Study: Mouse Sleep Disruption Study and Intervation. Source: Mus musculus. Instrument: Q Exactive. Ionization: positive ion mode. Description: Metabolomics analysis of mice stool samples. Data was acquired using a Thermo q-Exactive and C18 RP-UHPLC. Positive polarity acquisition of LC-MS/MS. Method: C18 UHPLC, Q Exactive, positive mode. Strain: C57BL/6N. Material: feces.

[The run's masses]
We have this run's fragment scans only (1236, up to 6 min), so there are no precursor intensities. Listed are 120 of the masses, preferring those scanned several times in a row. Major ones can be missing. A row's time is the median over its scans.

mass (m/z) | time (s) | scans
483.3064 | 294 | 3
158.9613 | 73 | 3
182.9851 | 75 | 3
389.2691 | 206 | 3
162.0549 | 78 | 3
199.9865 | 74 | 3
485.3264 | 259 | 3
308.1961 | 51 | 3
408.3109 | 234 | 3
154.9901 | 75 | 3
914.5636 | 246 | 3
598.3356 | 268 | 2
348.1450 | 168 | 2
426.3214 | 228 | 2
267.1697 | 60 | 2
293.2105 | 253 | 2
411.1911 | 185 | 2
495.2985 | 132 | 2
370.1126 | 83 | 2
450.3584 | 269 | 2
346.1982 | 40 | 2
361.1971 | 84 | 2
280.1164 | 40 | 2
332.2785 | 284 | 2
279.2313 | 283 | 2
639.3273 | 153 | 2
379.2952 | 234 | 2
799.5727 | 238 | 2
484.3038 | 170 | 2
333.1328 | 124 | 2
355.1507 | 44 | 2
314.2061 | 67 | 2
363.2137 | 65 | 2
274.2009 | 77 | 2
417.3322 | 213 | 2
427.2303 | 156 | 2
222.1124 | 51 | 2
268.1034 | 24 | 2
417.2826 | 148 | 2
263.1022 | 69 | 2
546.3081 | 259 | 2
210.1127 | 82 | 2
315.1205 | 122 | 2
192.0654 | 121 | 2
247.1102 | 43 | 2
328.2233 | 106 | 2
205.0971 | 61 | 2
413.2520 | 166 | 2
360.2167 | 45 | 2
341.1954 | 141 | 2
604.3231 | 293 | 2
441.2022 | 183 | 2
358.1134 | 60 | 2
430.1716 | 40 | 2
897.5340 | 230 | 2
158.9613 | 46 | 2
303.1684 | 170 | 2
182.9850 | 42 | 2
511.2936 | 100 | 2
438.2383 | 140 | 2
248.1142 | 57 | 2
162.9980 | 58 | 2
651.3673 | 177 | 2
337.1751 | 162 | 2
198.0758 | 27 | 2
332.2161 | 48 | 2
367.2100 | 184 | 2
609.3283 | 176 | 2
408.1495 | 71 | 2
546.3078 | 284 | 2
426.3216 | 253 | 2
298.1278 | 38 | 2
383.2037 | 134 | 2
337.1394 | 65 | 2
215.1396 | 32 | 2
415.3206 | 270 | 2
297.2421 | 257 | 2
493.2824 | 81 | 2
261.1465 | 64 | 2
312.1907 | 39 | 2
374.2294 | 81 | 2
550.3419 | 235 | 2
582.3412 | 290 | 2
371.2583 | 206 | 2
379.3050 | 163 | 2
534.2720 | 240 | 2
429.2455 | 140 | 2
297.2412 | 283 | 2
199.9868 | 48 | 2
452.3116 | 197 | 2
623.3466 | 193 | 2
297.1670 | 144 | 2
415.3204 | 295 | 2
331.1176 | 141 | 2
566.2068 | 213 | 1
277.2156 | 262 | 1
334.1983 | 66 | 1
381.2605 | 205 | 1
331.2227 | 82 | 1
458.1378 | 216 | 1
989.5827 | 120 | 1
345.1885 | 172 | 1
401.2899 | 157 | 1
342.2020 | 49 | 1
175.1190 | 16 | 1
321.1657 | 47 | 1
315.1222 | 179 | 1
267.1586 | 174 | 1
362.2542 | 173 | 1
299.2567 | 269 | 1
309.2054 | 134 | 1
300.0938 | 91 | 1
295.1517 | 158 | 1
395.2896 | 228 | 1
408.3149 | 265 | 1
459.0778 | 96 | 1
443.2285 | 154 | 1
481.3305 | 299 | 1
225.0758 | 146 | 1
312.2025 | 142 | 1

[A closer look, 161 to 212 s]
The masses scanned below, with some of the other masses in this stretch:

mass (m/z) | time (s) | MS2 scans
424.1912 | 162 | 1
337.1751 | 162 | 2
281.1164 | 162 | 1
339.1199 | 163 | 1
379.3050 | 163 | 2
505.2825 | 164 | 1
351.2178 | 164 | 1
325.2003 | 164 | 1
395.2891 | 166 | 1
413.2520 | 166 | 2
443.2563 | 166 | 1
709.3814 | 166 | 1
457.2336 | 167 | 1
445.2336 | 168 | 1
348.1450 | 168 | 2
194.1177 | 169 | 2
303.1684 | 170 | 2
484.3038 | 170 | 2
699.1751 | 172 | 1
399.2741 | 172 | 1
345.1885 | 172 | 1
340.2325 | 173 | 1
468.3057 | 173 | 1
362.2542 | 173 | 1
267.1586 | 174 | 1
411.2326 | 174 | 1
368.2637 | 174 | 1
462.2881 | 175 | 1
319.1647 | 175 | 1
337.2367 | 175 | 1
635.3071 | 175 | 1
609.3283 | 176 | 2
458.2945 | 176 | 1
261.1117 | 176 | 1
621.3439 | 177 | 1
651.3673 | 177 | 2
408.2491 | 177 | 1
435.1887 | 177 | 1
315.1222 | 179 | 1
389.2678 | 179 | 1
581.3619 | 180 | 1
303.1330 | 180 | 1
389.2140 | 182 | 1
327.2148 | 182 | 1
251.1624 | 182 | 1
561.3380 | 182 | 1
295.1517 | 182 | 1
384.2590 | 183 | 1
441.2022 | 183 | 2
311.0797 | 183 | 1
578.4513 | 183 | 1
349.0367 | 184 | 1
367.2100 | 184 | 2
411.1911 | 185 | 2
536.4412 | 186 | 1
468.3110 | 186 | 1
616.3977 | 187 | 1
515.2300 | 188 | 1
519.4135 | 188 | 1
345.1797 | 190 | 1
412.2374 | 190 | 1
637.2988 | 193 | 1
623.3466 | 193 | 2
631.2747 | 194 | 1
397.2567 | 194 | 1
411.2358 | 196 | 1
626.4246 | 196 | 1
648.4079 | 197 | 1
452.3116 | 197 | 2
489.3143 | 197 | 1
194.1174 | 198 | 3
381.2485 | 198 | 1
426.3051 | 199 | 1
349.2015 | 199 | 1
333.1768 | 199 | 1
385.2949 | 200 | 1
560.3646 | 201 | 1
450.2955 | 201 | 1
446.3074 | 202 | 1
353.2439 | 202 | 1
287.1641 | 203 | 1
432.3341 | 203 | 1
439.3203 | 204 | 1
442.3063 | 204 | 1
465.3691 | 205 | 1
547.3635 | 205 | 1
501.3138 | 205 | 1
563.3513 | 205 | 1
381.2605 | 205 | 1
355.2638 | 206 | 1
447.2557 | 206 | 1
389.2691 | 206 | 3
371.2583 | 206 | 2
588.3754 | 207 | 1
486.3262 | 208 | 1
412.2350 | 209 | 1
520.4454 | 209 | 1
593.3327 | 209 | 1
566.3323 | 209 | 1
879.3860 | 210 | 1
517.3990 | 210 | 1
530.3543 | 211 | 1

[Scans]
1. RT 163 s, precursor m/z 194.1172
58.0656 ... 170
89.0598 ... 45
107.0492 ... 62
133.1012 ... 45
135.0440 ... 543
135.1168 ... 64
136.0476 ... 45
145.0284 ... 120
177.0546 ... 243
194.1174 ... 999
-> Ion formula probably C11H16NO2+. Confidence 0.79.
Ranked candidates for C11H16NO2 [M]+:
  (4-carboxyphenyl)methyl-trimethylazanium, C[N+](C)(C)Cc1ccc(C(=O)O)cc1 (0.16)
  not listed (0.84)
Fragment ions:
  58.0656 C3H8N+
  107.0492 C7H7O+
  133.1012 C10H13+
  135.0440 C8H7O2+
  135.1168 C10H15+
  194.1174 C11H16NO2+ (precursor)

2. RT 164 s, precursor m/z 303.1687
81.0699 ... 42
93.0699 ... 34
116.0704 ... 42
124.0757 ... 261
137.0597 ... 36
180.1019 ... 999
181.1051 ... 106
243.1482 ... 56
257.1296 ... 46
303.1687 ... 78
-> Ion formula probably C17H23N2O3+. Confidence 0.53.
Fragment ions:
  81.0699 C6H9+
  116.0704 C5H10NO2+
  124.0757 C7H10NO+
  180.1019 C10H14NO2+
  243.1482 C15H19N2O+
  257.1296 C15H17N2O2+
  303.1687 C17H23N2O3+ (precursor)

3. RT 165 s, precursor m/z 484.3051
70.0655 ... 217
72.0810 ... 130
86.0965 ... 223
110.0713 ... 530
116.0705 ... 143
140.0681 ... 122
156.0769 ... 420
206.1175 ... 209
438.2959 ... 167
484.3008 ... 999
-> Small ions: 116.0705 C5H10NO2+, 86.0965 C5H12N+, 72.0810 C4H10N+, 70.0655 C4H8N+.

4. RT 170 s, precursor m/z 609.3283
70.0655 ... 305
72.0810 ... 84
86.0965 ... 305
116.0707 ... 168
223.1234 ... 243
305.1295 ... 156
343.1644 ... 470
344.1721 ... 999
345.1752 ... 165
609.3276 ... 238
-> Likely formula C33H44N4O7 ([M+H]+, ion C33H45N4O7+). This scan alone may not settle the call. Confidence 0.73.
Fragment ions:
  70.0655 C4H8N+
  72.0810 C4H10N+
  86.0965 C5H12N+
  116.0707 C5H10NO2+
  223.1234 C15H15N2+
  305.1295 C19H17N2O2+
  343.1644 C19H23N2O4+
  344.1721 C16H26NO7+
  609.3276 C33H45N4O7+ (precursor)

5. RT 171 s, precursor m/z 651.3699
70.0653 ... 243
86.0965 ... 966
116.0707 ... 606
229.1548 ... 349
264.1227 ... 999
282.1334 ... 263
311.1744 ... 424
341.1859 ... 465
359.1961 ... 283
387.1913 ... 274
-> Ion formula probably C29H52N6NaO9+. This ion alone may not settle the call. Confidence 0.58.
Fragment ions:
  70.0653 C4H8N+
  86.0965 C5H12N+
  116.0707 C5H10NO2+
  387.1913 C19H28N2NaO5+

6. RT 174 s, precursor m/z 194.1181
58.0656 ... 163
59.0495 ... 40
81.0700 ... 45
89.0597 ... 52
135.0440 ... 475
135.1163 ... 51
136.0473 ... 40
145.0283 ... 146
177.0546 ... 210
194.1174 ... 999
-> Ion formula probably C11H16NO2+. Confidence 0.79.
Ranked candidates for C11H16NO2 [M]+:
  (4-carboxyphenyl)methyl-trimethylazanium, C[N+](C)(C)Cc1ccc(C(=O)O)cc1 (0.16)
  not listed (0.84)
Fragment ions:
  58.0656 C3H8N+
  59.0495 C3H7O+
  81.0700 C6H9+
  135.0440 C8H7O2+
  135.1163 C10H15+
  194.1174 C11H16NO2+ (precursor)

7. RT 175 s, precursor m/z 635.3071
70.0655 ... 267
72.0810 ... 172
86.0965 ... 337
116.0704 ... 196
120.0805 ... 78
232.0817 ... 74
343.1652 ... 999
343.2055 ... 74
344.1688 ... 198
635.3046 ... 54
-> Ion formula probably C34H43N4O8+. Confidence 0.70.
Fragment ions:
  70.0655 C4H8N+
  72.0810 C4H10N+
  86.0965 C5H12N+
  116.0704 C5H10NO2+
  120.0805 C8H10N+
  232.0817 C9H14NO6+
  343.1652 C19H23N2O4+
  635.3046 C34H43N4O8+ (precursor)

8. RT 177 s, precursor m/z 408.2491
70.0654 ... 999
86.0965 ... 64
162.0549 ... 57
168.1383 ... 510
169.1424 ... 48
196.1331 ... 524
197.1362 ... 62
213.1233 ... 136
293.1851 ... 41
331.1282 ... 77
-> Likely formula C21H33N3O5 ([M+H]+, ion C21H34N3O5+). Confidence 0.97.
Ranked candidates for C21H33N3O5 [M+H]+:
  CC(C)CCC(=O)N1CCCC1C(=O)N1CCCC1C(=O)N1CCCC1C(=O)O (in silico) (0.20)
  not listed (0.80)
Fragment ions:
  70.0654 C4H8N+
  86.0965 C5H12N+
  162.0549 C9H8NO2+
  168.1383 C10H18NO+
  196.1331 C11H18NO2+
  213.1233 C10H17N2O3+
  293.1851 C16H25N2O3+

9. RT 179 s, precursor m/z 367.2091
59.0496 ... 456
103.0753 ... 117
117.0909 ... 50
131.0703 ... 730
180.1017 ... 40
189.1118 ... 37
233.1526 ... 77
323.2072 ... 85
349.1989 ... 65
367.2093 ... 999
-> Likely formula C18H32O6 ([M+Na]+, ion C18H32NaO6+). This ion alone may not settle the call. Confidence 0.79.
Fragment ions:
  59.0496 C3H7O+
  103.0753 C5H11O2+
  117.0909 C6H13O2+
  131.0703 C6H11O3+
  189.1118 C9H17O4+
  349.1989 C18H30NaO5+
  367.2093 C18H32NaO6+ (precursor)

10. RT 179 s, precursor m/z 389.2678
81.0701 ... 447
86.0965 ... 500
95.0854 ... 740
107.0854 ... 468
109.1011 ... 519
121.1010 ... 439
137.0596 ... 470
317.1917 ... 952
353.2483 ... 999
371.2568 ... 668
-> Mass differences fit H2O to 371.2568, 2 H2O to 353.2483. Small ions: 121.1010 C9H13+, 109.1011 C8H13+, 107.0854 C8H11+, 95.0854 C7H11+, 86.0965 C5H12N+, 81.0701 C6H9+.

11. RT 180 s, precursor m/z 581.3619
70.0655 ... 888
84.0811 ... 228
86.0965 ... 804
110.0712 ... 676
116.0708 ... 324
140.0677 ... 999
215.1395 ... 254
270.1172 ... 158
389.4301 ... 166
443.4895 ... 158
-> Small ions: 116.0708 C5H10NO2+, 86.0965 C5H12N+, 84.0811 C5H10N+, 70.0655 C4H8N+.

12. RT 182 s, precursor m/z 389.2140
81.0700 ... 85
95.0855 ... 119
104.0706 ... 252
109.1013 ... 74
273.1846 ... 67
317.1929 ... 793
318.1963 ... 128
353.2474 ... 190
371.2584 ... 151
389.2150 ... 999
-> Likely formula C17H34O8 ([M+Na]+, ion C17H34NaO8+). This ion alone may not settle the call. Confidence 0.91.
Fragment ions:
  81.0700 C6H9+
  95.0855 C7H11+
  109.1013 C8H13+
  317.1929 C14H30NaO6+
  389.2150 C17H34NaO8+ (precursor)

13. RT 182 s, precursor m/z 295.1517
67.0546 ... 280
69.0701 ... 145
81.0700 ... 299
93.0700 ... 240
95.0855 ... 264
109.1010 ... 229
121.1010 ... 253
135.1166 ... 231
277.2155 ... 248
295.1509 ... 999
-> Small ions: 135.1166 C10H15+, 121.1010 C9H13+, 109.1010 C8H13+, 95.0855 C7H11+, 93.0700 C7H9+, 81.0700 C6H9+, 69.0701 C5H9+, 67.0546 C5H7+.

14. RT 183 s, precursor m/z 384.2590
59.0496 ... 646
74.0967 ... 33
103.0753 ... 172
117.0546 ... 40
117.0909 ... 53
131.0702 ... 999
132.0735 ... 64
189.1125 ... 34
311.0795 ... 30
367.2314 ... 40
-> Comes out with scan 12, and the two masses fit one molecule, C17H34O8, as [M+Na]+ there and [M+NH4]+ here. The ion is then C17H38NO8+.
Fragment ions:
  59.0496 C3H7O+
  103.0753 C5H11O2+
  117.0546 C5H9O3+
  117.0909 C6H13O2+
  131.0702 C6H11O3+

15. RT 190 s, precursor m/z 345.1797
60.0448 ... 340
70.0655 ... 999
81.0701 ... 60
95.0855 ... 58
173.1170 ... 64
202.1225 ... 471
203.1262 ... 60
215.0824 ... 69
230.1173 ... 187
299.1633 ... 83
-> Likely formula C19H24N2O4 ([M+H]+, ion C19H25N2O4+). Confidence 0.87.
Fragment ions:
  60.0448 C2H6NO+
  70.0655 C4H8N+
  81.0701 C6H9+
  95.0855 C7H11+
  173.1170 C9H17O3+
  202.1225 C13H16NO+
  215.0824 C12H11N2O2+
  230.1173 C14H16NO2+

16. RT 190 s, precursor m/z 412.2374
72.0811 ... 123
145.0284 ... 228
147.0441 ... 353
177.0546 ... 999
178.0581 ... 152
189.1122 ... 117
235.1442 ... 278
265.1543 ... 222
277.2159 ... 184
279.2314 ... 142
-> Small ions: 72.0811 C4H10N+.

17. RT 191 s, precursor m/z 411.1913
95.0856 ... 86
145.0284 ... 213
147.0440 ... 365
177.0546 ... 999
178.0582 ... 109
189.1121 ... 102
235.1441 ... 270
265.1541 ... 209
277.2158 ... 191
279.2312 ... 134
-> [M+H]+ of C23H26N2O5; best candidate, uncertain: COc1cc(C=CC(=O)NCCCCNC(=O)C=Cc2ccc(O)cc2)ccc1O. Confidence 0.70. Likely class: Cinnamic acids and derivatives.
Ranked candidates for C23H26N2O5 [M+H]+:
  COc1cc(C=CC(=O)NCCCCNC(=O)C=Cc2ccc(O)cc2)ccc1O (0.70)
  Coumaroyl feruloylputrescine, COc1cc(C=CC(=O)N(CCCCN)C(=O)C=Cc2ccc(O)cc2)ccc1O (0.04)
  not listed (0.26)
Fragment ions:
  95.0856 C7H11+
  145.0284 C9H5O2+
  147.0440 C9H7O2+
  177.0546 C10H9O3+
  189.1121 C9H17O4+
  235.1441 C13H19N2O2+
  265.1541 C14H21N2O3+

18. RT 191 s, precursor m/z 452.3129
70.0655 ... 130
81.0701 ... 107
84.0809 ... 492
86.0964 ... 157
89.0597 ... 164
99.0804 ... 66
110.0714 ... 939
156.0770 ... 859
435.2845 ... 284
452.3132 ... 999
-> Likely formula C24H41N3O5 ([M+H]+, ion C24H42N3O5+). This scan alone may not settle the call. Confidence 0.72.
Fragment ions:
  70.0655 C4H8N+
  81.0701 C6H9+
  84.0809 C5H10N+
  86.0964 C5H12N+
  99.0804 C6H11O+
  110.0714 C5H8N3+
  156.0770 C6H10N3O2+
  435.2845 C24H39N2O5+
  452.3132 C24H42N3O5+ (precursor)

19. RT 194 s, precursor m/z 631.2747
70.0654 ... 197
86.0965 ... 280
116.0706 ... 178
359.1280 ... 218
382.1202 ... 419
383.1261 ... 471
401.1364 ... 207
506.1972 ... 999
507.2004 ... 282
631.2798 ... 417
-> Small ions: 116.0706 C5H10NO2+, 86.0965 C5H12N+, 70.0654 C4H8N+.

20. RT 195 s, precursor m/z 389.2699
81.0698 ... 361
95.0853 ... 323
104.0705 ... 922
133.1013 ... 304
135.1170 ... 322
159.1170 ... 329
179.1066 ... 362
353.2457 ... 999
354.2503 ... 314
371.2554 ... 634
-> Small ions: 159.1170 C12H15+, 135.1170 C10H15+, 133.1013 C10H13+, 104.0705 C4H10NO2+, 95.0853 C7H11+, 81.0698 C6H9+.

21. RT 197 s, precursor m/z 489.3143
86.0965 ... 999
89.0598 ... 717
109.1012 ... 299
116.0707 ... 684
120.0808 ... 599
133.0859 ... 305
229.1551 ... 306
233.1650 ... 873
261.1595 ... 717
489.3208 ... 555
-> Small ions: 120.0808 C8H10N+, 116.0707 C5H10NO2+, 109.1012 C8H13+, 89.0598 C4H9O2+, 86.0965 C5H12N+.

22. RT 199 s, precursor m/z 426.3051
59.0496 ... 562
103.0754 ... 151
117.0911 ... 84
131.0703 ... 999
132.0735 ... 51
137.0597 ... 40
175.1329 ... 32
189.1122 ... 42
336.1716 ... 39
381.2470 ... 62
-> Likely formula C20H40O8 ([M+NH4]+, ion C20H44NO8+). This scan alone may not settle the call. Confidence 0.75.
Fragment ions:
  59.0496 C3H7O+
  103.0754 C5H11O2+
  117.0911 C6H13O2+
  131.0703 C6H11O3+
  189.1122 C9H17O4+
  381.2470 C18H37O8+

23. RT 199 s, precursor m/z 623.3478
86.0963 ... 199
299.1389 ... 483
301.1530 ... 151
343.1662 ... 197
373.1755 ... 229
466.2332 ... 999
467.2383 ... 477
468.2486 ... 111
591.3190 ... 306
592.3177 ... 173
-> Likely formula C34H46N4O7 ([M+H]+, ion C34H47N4O7+). Confidence 0.83. Likely class: Tetrapyrroles and derivatives.
Fragment ions:
  86.0963 C5H12N+
  299.1389 C17H19N2O3+
  301.1530 C17H21N2O3+
  343.1662 C19H23N2O4+
  373.1755 C20H25N2O5+
  466.2332 C26H32N3O5+
  468.2486 C26H34N3O5+
  591.3190 C33H43N4O6+

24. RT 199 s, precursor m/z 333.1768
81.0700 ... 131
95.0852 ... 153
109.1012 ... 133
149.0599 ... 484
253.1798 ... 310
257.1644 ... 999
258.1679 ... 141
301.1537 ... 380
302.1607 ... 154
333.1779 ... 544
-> Small ions: 109.1012 C8H13+, 95.0852 C7H11+, 81.0700 C6H9+.

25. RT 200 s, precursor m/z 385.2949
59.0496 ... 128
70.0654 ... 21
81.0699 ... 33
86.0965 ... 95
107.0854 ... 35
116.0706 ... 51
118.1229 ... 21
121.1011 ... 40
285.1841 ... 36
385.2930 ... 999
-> Small ions: 121.1011 C9H13+, 118.1229 C6H16NO+, 116.0706 C5H10NO2+, 107.0854 C8H11+, 86.0965 C5H12N+, 81.0699 C6H9+, 70.0654 C4H8N+, 59.0496 C3H7O+.

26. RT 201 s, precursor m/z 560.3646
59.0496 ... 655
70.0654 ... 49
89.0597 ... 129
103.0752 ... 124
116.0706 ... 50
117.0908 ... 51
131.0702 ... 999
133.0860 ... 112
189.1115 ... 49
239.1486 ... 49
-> Likely formula C25H50O12 ([M+NH4]+, ion C25H54NO12+). Confidence 0.85. Likely class: Carboxylic acids and derivatives. This scan alone may not settle the call.
Ranked candidates for C25H50O12 [M+NH4]+:
  COCCOCCOCCOCCOCCOCCOCCOCCOCCOCC(=O)OC(C)(C)C (0.40)
  not listed (0.60)
Fragment ions:
  59.0496 C3H7O+
  89.0597 C4H9O2+
  103.0752 C5H11O2+
  117.0908 C6H13O2+
  131.0702 C6H11O3+
  133.0860 C6H13O3+
  189.1115 C9H17O4+
  239.1486 C10H23O6+

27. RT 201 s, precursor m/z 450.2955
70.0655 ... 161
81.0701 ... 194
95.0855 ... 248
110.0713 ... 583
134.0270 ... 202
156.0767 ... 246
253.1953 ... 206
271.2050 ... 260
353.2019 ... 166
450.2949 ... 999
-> Likely formula C24H39N3O5 ([M+H]+, ion C24H40N3O5+). Confidence 0.73. Likely class: Carboxylic acids and derivatives. This scan alone may not settle the call.
Fragment ions:
  70.0655 C4H8N+
  81.0701 C6H9+
  95.0855 C7H11+
  110.0713 C5H8N3+
  156.0767 C6H10N3O2+
  253.1953 C19H25+
  271.2050 C19H27O+
  450.2949 C24H40N3O5+ (precursor)

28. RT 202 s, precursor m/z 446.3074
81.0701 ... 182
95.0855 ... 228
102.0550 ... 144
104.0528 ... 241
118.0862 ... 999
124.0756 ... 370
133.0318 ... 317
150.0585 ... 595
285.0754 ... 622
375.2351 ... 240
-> Small ions: 118.0862 C5H12NO2+, 102.0550 C4H8NO2+, 95.0855 C7H11+, 81.0701 C6H9+.

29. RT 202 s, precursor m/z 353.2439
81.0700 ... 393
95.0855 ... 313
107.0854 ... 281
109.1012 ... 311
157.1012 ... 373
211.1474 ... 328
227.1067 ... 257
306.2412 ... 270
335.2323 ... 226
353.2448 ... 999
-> Tentative formulas, best first: C19H33N2O4+, score 0.89. The first would be C19H32N2O4 as [M+H]+. Assuming C19H33N2O4+: fragment formulas: 335.2323 C19H31N2O3+, 211.1474 C16H19+, 157.1012 C12H13+, 109.1012 C8H13+, 107.0854 C8H11+, 95.0855 C7H11+, 81.0700 C6H9+. Mass differences fit H2O to 335.2323.

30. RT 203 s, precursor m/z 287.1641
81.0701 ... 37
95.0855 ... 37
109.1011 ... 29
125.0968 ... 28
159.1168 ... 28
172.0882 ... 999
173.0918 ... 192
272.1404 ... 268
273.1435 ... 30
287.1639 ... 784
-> Ion formula probably C18H23O3+. Confidence 0.70.
Fragment ions:
  172.0882 C12H12O+•
  272.1404 C17H20O3+•
  287.1639 C18H23O3+ (precursor)

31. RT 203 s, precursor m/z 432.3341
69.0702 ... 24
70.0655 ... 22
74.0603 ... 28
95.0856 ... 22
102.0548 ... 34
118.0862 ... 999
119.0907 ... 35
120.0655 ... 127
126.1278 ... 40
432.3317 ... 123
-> Tentative formulas, best first: C23H46NO6+, score 0.17. Small ions: 120.0655 C4H10NO3+, 118.0862 C5H12NO2+.

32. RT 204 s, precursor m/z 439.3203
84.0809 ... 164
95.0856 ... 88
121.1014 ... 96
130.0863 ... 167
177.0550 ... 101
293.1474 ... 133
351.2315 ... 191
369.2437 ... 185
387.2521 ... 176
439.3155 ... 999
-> Small ions: 121.1014 C9H13+, 95.0856 C7H11+, 84.0809 C5H10N+.

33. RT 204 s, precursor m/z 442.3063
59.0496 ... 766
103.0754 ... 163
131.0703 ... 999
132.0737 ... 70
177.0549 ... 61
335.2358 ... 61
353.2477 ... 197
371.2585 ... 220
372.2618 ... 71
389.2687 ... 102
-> Tentative formulas, best first: C26H40N3O3+, score 0.27. Small ions: 59.0496 C3H7O+.

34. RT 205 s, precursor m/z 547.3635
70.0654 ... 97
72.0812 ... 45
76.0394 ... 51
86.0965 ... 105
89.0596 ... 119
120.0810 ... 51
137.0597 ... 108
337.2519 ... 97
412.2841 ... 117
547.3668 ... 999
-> Small ions: 120.0810 C8H10N+, 89.0596 C4H9O2+, 86.0965 C5H12N+, 76.0394 C2H6NO2+, 72.0812 C4H10N+, 70.0654 C4H8N+.

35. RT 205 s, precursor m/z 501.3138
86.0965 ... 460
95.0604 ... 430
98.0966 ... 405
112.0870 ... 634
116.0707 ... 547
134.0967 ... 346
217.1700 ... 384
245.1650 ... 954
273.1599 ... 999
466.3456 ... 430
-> Small ions: 134.0967 C9H12N+, 116.0707 C5H10NO2+, 98.0966 C6H12N+, 95.0604 C5H7N2+, 86.0965 C5H12N+.

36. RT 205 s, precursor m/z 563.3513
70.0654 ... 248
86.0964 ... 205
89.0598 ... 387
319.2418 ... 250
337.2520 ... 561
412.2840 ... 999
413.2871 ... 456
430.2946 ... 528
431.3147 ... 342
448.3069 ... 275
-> Small ions: 89.0598 C4H9O2+, 86.0964 C5H12N+, 70.0654 C4H8N+.

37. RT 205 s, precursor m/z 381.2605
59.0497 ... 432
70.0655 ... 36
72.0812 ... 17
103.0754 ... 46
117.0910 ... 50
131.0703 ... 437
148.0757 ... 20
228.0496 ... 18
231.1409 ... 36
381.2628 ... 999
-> Ion formula probably C22H37O5+. This scan alone may not settle the call. Confidence 0.70.
Fragment ions:
  59.0497 C3H7O+
  103.0754 C5H11O2+
  117.0910 C6H13O2+
  131.0703 C6H11O3+
  381.2628 C22H37O5+ (precursor)

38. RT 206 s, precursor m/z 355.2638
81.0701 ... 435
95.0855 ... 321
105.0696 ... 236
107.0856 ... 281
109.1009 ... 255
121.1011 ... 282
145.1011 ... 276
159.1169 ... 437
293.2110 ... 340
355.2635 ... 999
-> The ion is C24H35O2+. This scan alone may not settle the call. Confidence 0.97.
Ranked candidates for C24H38O4 [M+H-2H2O]+:
  CC(CCC(=O)O)C1CCC2C3CC(=O)C4CC(O)CCC4(C)C3CCC12C (0.07)
  3a,7k-chenodeoxy-cholic-acid, CC(CCC(=O)O)C1CCC2C3C(=O)CC4CC(O)CCC4(C)C3CCC12C (0.03)
  not listed (0.90)
Fragment ions:
  81.0701 C6H9+
  95.0855 C7H11+
  105.0696 C8H9+
  107.0856 C8H11+
  109.1009 C8H13+
  121.1011 C9H13+
  145.1011 C11H13+
  159.1169 C12H15+
  355.2635 C24H35O2+ (precursor)

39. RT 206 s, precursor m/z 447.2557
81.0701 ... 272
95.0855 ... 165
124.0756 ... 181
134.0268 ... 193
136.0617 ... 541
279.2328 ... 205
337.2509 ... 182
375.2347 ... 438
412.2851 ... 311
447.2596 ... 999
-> Small ions: 95.0855 C7H11+, 81.0701 C6H9+.

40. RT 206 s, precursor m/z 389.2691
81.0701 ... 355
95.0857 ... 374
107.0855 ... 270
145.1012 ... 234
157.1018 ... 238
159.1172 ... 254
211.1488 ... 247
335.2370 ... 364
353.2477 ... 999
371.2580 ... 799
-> Likely formula C24H40O6 ([M+H-2H2O]+, ion C24H37O4+). Confidence 0.81. Likely class: Steroids and steroid derivatives.
Ranked candidates:
  3beta,7alpha,12alpha-Trihydroxychol-5-en-24-oic Acid, CC(CCC(=O)O)C1CCC2C3C(O)C=C4CC(O)CCC4(C)C3CC(O)C12C as [M+H-H2O]+ (0.11)
  CC(CCC(=O)O)C1CCC2C3C(O)C(O)C4CC(O)CCC4(C)C3CC(O)C12C as [M+H-2H2O]+ (0.05)
  CC(CCC(=O)O)C1CCC2C3C(=O)C(O)C4CC(O)CCC4(C)C3CCC12C as [M+H-H2O]+ (0.04)
  not listed (0.80)
Fragment ions:
  81.0701 C6H9+
  95.0857 C7H11+
  107.0855 C8H11+
  145.1012 C11H13+
  157.1018 C12H13+
  159.1172 C12H15+
  211.1488 C16H19+
  335.2370 C24H31O+
  353.2477 C24H33O2+
  371.2580 C24H35O3+

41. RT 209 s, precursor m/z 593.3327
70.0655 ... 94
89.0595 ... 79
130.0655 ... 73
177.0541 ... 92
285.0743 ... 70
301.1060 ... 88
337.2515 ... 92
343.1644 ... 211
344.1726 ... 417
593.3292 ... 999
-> Ion formula probably C33H45N4O6+. Confidence 0.83. Likely class: Tetrapyrroles and derivatives. This scan alone may not settle the call.
Ranked candidates for C33H44N4O6 [M+H]+:
  CCC1=C(C)C(Cc2[nH]c(C=C3N=C(CC4NC(=O)C(C)C4CC)C(C)=C3CCC(=O)O)c(CCC(=O)O)c2C)NC1=O (in silico) (0.11)
  not listed (0.89)
Fragment ions:
  70.0655 C4H8N+
  130.0655 C9H8N+
  177.0541 C10H9O3+
  301.1060 C17H17O5+
  337.2515 C24H33O+
  343.1644 C19H23N2O4+
  344.1726 C19H24N2O4+•
  593.3292 C33H45N4O6+ (precursor)

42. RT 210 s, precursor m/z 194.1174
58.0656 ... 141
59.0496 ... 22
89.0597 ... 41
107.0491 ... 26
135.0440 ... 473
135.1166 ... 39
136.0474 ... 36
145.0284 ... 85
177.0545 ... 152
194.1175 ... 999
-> Ion formula probably C11H16NO2+. Confidence 0.79.
Ranked candidates for C11H16NO2 [M]+:
  (4-carboxyphenyl)methyl-trimethylazanium, C[N+](C)(C)Cc1ccc(C(=O)O)cc1 (0.16)
  not listed (0.84)
Fragment ions:
  58.0656 C3H8N+
  59.0496 C3H7O+
  107.0491 C7H7O+
  135.0440 C8H7O2+
  135.1166 C10H15+
  194.1175 C11H16NO2+ (precursor)

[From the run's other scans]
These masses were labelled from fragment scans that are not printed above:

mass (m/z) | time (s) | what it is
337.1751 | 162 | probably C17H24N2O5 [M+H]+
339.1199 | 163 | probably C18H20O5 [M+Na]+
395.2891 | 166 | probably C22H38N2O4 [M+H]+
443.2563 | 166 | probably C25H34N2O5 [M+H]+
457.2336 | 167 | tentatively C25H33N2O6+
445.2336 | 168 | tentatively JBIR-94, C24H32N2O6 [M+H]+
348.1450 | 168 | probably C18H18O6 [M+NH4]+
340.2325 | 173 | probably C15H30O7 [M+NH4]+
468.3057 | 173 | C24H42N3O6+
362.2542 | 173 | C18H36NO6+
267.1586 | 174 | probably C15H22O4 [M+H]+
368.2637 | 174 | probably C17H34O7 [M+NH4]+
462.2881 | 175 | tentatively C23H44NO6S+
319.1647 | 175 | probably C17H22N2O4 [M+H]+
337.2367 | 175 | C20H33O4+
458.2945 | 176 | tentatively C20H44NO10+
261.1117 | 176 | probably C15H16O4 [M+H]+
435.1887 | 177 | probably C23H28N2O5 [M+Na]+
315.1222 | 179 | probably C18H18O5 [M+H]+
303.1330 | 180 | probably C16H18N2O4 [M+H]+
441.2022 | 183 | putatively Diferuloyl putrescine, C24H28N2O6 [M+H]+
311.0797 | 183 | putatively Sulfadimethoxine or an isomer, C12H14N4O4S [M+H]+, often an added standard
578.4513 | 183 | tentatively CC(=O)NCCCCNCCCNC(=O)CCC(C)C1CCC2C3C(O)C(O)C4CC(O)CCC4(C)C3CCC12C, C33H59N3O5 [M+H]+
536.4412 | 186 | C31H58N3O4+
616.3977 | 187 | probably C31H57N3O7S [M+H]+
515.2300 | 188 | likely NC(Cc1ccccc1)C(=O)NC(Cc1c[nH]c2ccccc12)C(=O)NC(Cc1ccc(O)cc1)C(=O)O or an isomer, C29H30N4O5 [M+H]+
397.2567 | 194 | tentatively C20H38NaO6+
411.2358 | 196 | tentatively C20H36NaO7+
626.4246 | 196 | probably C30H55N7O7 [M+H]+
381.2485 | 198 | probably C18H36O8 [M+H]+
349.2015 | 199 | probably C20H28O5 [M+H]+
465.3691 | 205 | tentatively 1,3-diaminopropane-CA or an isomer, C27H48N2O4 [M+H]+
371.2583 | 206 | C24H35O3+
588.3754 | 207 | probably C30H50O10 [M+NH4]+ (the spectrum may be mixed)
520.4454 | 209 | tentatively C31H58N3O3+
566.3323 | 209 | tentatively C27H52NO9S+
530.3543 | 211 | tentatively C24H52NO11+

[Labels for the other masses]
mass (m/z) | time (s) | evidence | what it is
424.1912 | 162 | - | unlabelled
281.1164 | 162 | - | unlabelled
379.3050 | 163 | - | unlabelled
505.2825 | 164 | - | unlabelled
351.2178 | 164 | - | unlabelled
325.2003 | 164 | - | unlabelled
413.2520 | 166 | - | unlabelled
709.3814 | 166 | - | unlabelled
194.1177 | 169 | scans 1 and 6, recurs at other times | tentatively C11H16NO2+ (perhaps background, or a peak's tail)
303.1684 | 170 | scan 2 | tentatively C17H23N2O3+
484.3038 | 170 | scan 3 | unlabelled
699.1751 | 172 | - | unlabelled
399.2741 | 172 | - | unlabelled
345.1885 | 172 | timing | probably [M+Na]+ of the molecule that gives 340.2325 (C15H30O7)
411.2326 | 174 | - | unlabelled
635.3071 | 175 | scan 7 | tentatively C34H43N4O8+
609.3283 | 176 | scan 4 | probably C33H44N4O7 [M+H]+
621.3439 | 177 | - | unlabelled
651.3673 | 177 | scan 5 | tentatively C29H52N6NaO9+
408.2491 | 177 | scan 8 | probably C21H33N3O5 [M+H]+
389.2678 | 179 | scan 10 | unlabelled
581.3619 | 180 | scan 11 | unlabelled
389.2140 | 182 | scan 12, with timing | probably [M+Na]+ of the molecule that gives 384.2590 (C17H34O8)
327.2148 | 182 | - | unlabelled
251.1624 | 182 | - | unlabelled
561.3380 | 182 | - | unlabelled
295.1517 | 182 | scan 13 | unlabelled
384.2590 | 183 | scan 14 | probably C17H34O8 [M+NH4]+
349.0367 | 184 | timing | probably [M+K]+ of the molecule that gives 311.0797 (putatively Sulfadimethoxine or an isomer), often an added standard
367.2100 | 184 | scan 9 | probably C18H32O6 [M+Na]+
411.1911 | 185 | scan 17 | tentatively COc1cc(C=CC(=O)NCCCCNC(=O)C=Cc2ccc(O)cc2)ccc1O, C23H26N2O5 [M+H]+
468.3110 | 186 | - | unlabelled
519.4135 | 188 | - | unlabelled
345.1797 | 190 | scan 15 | probably C19H24N2O4 [M+H]+
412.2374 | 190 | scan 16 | unlabelled
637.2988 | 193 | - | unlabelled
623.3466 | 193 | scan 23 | probably C34H46N4O7 [M+H]+
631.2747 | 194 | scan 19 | unlabelled
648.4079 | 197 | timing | probably [M+Na]+ of the molecule that gives 626.4246 (C30H55N7O7)
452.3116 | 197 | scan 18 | probably C24H41N3O5 [M+H]+
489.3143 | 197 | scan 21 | unlabelled
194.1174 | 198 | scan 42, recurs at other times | tentatively C11H16NO2+ (perhaps background, or a peak's tail)
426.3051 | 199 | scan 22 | probably C20H40O8 [M+NH4]+
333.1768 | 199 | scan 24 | unlabelled
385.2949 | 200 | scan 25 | unlabelled
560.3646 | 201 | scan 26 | probably C25H50O12 [M+NH4]+
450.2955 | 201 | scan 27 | probably C24H39N3O5 [M+H]+
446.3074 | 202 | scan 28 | unlabelled
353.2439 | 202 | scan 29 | unlabelled
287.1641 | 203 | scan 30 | tentatively C18H23O3+
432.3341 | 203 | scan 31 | unlabelled
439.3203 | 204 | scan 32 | unlabelled
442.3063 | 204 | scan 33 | unlabelled
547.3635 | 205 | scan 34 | unlabelled
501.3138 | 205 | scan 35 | unlabelled
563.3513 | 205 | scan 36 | unlabelled
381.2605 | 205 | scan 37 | tentatively C22H37O5+
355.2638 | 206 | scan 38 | probably C24H35O2+
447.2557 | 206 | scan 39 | unlabelled
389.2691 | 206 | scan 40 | probably C24H40O6 [M+H-2H2O]+
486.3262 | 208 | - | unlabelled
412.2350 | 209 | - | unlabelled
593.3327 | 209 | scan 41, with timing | tentatively C33H45N4O6+, though it may just be [M+Na]+ of the molecule that gives 588.3754 (C30H50O10)
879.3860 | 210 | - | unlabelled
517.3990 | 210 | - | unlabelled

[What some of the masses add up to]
- At 173 s, 2 masses probably come from one molecule, C15H30O7: 340.2325 [M+NH4]+ and 345.1885 [M+Na]+.
- At 183 s, 2 masses probably come from one molecule, C17H34O8: 384.2590 [M+NH4]+ and 389.2140 [M+Na]+.
- At 183 s, 2 masses probably come from one molecule, putatively Sulfadimethoxine or an isomer (C12H14N4O4S), often an added standard: 311.0797 [M+H]+ and 349.0367 [M+K]+.
- At 196 s, 2 masses probably come from one molecule, C30H55N7O7: 626.4246 [M+H]+ and 648.4079 [M+Na]+.